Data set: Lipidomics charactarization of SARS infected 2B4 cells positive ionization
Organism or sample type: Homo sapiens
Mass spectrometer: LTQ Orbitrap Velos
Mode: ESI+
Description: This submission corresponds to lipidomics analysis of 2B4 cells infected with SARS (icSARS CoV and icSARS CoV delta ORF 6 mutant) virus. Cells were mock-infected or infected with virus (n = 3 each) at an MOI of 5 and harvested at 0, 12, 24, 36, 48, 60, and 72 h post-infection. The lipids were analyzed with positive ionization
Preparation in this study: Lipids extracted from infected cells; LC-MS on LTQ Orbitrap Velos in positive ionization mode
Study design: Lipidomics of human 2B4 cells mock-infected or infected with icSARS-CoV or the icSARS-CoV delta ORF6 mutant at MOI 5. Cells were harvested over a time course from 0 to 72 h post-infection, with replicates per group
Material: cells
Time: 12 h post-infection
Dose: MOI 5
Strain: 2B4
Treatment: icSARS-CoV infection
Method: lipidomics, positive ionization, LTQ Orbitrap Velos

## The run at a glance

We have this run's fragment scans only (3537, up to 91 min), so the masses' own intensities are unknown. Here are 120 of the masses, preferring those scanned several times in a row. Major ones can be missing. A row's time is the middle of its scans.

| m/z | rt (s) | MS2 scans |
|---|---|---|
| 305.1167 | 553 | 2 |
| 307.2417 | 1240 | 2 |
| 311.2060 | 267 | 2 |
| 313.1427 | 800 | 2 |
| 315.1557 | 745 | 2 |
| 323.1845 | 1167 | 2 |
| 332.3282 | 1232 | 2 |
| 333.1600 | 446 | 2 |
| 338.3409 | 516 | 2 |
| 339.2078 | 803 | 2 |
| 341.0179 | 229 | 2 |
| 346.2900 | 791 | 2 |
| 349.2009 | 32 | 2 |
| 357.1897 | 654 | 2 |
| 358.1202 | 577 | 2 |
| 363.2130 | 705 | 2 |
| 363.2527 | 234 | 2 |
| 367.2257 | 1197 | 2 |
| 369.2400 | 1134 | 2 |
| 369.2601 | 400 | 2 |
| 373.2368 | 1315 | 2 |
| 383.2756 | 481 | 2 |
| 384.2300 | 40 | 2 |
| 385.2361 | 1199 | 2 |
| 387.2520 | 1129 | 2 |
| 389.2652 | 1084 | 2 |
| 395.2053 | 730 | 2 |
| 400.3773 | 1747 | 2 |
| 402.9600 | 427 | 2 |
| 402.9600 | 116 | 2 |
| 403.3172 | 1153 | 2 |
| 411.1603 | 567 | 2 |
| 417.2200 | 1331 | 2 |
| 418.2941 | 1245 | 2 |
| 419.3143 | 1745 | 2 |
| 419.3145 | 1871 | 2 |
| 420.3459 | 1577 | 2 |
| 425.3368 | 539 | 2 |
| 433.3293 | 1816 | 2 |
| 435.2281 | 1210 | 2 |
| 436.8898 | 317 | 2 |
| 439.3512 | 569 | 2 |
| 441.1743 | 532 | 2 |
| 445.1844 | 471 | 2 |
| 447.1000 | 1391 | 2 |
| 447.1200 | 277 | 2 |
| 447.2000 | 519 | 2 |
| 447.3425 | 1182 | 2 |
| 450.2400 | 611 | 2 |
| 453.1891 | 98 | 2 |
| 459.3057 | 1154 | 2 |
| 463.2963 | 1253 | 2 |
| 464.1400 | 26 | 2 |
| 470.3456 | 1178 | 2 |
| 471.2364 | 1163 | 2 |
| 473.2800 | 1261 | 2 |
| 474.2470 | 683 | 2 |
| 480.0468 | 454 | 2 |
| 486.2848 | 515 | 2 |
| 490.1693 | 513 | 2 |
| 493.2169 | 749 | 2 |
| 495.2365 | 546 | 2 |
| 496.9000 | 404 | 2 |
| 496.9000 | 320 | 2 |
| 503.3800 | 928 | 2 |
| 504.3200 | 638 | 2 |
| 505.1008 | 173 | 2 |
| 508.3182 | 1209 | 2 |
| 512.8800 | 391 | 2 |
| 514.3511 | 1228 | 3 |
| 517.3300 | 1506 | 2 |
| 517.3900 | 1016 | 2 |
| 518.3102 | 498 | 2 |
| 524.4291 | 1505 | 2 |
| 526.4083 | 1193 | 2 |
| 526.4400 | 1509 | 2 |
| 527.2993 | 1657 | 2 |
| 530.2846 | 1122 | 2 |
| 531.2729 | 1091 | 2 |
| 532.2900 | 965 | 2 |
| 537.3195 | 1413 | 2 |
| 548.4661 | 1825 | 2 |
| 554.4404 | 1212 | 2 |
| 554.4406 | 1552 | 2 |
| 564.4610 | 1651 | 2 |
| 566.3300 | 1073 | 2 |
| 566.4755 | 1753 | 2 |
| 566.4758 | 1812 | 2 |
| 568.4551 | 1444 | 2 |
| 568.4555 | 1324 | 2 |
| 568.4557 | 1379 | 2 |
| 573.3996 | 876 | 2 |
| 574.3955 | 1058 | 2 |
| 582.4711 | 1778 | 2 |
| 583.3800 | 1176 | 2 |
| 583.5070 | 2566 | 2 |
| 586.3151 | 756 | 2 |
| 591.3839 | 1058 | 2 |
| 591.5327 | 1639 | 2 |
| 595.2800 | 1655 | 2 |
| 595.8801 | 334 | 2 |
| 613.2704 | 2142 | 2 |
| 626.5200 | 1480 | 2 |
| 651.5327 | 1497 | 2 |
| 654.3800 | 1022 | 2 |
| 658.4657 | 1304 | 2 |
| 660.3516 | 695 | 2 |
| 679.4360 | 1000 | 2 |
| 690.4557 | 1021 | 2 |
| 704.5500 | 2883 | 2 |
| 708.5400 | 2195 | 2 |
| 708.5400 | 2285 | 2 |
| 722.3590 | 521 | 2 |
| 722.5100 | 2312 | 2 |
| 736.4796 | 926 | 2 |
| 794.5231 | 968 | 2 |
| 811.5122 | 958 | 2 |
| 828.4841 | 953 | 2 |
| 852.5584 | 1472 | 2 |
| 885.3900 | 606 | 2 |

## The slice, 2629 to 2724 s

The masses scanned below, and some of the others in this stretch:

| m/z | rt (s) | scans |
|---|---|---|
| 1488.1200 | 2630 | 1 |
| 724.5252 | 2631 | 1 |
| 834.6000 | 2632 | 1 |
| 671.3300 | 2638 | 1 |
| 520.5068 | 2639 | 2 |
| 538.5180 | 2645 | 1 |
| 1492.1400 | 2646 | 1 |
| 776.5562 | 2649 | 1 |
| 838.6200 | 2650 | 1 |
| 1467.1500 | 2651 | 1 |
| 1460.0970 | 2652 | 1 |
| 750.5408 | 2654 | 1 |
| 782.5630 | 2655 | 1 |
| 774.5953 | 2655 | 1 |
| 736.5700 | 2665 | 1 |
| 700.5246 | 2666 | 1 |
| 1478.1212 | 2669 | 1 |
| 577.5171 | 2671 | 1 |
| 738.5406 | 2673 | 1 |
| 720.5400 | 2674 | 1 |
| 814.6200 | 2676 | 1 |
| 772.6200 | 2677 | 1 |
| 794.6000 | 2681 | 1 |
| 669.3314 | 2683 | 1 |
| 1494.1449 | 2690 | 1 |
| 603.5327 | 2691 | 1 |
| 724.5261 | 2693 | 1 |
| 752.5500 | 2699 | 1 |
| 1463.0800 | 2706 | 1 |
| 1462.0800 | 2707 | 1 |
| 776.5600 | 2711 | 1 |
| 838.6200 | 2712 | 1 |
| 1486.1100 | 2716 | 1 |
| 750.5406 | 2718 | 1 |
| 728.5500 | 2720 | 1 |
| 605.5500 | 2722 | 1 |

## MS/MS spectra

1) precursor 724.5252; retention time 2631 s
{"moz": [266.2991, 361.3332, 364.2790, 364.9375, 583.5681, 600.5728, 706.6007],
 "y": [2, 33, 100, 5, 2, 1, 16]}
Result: Best ion formula, uncertain: C41H75NO7P+. This scan alone may not settle the call.

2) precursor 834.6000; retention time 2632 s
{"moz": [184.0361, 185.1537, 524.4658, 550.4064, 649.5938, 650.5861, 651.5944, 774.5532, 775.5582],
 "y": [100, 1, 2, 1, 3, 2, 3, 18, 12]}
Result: Best ion formula, uncertain: C48H85NO8P+.
Peak formulas, by exact mass:
  m/z 184.0361 C4H11NO5P+
  m/z 774.5532 C46H79O7P+•
  m/z 775.5582 C46H80O7P+ loss of C2H5NO

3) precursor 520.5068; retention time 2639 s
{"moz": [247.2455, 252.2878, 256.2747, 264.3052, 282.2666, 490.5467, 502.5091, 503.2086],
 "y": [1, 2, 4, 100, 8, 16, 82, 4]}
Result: Composition C34H66NO2+; not identified further. This scan alone may not settle the call. Some main peaks are unassigned, so the spectrum may be mixed.

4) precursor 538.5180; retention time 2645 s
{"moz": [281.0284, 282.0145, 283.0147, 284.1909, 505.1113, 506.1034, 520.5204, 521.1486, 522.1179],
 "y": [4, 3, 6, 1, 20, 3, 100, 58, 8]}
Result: Composition C34H68NO3+; not identified further. This scan alone may not settle the call. Some main peaks are unassigned, so the spectrum may be mixed.

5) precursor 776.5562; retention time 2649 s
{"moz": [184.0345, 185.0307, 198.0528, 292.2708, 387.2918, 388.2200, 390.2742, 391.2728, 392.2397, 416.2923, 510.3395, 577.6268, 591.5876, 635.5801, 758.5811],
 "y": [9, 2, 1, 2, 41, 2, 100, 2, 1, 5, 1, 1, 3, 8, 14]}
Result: Best ion formula, uncertain: C45H79NO7P+. This scan alone may not settle the call.
Peak formulas, by exact mass:
  m/z 390.2742 C20H41NO4P+

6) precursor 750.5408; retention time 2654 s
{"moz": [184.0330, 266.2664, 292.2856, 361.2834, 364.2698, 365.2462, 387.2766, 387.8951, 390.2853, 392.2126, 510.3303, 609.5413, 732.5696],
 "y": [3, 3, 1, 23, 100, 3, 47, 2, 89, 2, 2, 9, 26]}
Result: Composition C43H77NO7P+; not identified further. This scan alone may not settle the call.

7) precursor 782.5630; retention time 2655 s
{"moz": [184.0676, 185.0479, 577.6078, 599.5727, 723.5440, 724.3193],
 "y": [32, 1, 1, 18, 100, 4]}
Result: Best ion formula, uncertain: C42H82NNaO8P+. This scan alone may not settle the call. Some main peaks are unassigned, so the spectrum may be mixed.

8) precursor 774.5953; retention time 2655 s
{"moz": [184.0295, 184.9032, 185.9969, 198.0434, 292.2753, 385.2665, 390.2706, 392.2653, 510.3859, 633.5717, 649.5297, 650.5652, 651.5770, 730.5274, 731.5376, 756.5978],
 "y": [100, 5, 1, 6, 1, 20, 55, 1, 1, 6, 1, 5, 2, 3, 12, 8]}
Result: Best ion formula, uncertain: C43H85NO8P+. This scan alone may not settle the call.
Peak formulas, by exact mass:
  m/z 650.5652 C40H77NO3P+

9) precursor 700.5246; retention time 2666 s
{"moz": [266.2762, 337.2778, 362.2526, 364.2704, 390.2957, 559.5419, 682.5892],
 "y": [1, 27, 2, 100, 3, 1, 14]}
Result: Best ion formula, uncertain: C39H75NO7P+. This scan alone may not settle the call.

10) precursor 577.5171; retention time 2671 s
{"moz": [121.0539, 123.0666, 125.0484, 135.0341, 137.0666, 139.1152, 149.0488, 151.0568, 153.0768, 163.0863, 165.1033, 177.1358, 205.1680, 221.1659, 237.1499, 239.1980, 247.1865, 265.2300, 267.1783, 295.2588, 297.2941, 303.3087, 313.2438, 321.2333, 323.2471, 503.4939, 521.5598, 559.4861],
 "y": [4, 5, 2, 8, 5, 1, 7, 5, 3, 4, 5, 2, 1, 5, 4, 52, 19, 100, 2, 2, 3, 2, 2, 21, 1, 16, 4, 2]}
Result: Composition C37H69O4+; not identified further. This scan alone may not settle the call. Some main peaks are unassigned, so the spectrum may be mixed.

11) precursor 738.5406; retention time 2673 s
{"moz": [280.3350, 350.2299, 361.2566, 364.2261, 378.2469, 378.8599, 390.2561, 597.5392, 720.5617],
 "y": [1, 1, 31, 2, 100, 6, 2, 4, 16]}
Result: Best ion formula, uncertain: C42H77NO7P+.

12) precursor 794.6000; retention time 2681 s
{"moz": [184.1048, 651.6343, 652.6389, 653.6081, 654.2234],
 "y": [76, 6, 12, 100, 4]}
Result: Best ion formula, uncertain: C46H85NO7P+. This scan alone may not settle the call.

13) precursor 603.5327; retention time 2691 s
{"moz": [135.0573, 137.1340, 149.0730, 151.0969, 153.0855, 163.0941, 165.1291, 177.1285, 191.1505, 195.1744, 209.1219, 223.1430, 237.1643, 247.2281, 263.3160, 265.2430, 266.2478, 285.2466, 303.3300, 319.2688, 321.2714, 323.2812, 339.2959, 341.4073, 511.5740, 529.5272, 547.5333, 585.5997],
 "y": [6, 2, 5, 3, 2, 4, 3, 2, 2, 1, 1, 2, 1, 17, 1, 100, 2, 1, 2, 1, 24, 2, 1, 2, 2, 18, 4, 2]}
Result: Composition C39H71O4+; not identified further. This scan alone may not settle the call. Some main peaks are unassigned, so the spectrum may be mixed.

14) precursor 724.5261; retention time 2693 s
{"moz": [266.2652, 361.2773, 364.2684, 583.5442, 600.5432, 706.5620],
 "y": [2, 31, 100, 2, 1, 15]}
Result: Best ion formula, uncertain: C41H75NO7P+.

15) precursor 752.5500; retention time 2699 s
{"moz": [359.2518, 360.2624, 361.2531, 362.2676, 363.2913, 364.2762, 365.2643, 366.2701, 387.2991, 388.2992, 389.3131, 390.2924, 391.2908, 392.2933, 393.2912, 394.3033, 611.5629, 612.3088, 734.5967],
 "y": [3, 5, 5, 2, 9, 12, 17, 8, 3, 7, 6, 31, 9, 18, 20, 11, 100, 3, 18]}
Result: Best ion formula, uncertain: C43H77NO7P+. The selected precursor is its M+2 isotope peak.

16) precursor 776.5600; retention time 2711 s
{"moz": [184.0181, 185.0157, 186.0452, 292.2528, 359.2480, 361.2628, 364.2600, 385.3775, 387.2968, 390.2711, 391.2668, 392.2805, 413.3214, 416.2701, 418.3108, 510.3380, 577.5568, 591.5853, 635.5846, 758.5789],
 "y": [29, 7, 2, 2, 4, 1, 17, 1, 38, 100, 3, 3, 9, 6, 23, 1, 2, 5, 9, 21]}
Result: Composition C45H79NO7P+; not identified further. This scan alone may not settle the call.

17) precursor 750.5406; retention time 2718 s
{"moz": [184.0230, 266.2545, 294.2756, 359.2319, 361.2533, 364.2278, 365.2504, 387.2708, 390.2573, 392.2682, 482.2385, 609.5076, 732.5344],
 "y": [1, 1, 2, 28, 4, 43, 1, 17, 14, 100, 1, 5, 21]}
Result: Best ion formula, uncertain: C43H77NO7P+. Likely class: Glycerophospholipids. This scan alone may not settle the call.
Peak formulas, by exact mass:
  m/z 359.2319 C19H36O4P+
  m/z 364.2278 C24H30NO2+
  m/z 732.5344 C43H75NO6P+ loss of H2O

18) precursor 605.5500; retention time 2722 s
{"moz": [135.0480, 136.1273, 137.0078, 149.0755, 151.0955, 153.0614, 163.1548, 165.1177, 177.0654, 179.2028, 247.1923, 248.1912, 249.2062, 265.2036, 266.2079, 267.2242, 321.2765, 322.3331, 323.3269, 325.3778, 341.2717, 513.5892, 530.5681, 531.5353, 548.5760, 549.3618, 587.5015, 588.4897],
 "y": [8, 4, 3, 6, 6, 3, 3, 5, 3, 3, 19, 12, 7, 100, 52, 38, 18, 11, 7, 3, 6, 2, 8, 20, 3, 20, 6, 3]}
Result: Best ion formula, uncertain: C39H73O4+. This scan alone may not settle the call.

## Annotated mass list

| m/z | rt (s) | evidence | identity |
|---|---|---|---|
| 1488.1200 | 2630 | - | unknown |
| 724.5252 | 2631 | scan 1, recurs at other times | tentatively C41H75NO7P+ (perhaps background, or a peak's tail) |
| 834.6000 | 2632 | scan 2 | tentatively C48H85NO8P+ |
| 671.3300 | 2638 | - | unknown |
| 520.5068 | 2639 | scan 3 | probably C34H66NO2+ (the spectrum may be mixed) |
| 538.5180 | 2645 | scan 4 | probably C34H68NO3+ (the spectrum may be mixed) |
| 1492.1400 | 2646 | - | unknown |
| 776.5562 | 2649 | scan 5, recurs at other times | tentatively C45H79NO7P+ (perhaps background, or a peak's tail) |
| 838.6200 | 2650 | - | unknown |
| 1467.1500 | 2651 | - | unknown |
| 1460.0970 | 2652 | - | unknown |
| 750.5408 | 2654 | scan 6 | probably C43H77NO7P+ |
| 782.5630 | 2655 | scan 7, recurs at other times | tentatively C42H82NNaO8P+ (the spectrum may be mixed) (perhaps background, or a peak's tail) |
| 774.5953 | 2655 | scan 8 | tentatively C43H85NO8P+ |
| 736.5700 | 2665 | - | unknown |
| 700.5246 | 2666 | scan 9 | tentatively C39H75NO7P+ |
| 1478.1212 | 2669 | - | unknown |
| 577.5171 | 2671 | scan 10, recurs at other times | probably C37H69O4+ (the spectrum may be mixed) (perhaps background, or a peak's tail) |
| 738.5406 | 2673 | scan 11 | tentatively C42H77NO7P+ |
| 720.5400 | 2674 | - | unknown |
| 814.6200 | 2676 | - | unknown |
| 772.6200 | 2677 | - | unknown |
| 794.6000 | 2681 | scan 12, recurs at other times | tentatively C46H85NO7P+ (perhaps background, or a peak's tail) |
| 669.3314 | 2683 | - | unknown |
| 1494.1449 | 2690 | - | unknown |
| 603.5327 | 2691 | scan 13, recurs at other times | probably C39H71O4+ (the spectrum may be mixed) (perhaps background, or a peak's tail) |
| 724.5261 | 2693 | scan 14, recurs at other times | tentatively C41H75NO7P+ (perhaps background, or a peak's tail) |
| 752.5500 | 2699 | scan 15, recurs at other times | perhaps an isotope peak of C43H77NO7P+ (perhaps background, or a peak's tail) |
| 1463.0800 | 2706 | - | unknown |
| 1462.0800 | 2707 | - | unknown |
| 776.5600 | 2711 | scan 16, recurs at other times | probably C45H79NO7P+ (perhaps background, or a peak's tail) |
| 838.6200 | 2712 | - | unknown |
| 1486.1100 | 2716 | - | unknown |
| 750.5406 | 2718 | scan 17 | tentatively C43H77NO7P+ |
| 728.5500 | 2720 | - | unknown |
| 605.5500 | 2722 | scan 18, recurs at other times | tentatively C39H73O4+ (perhaps background, or a peak's tail) |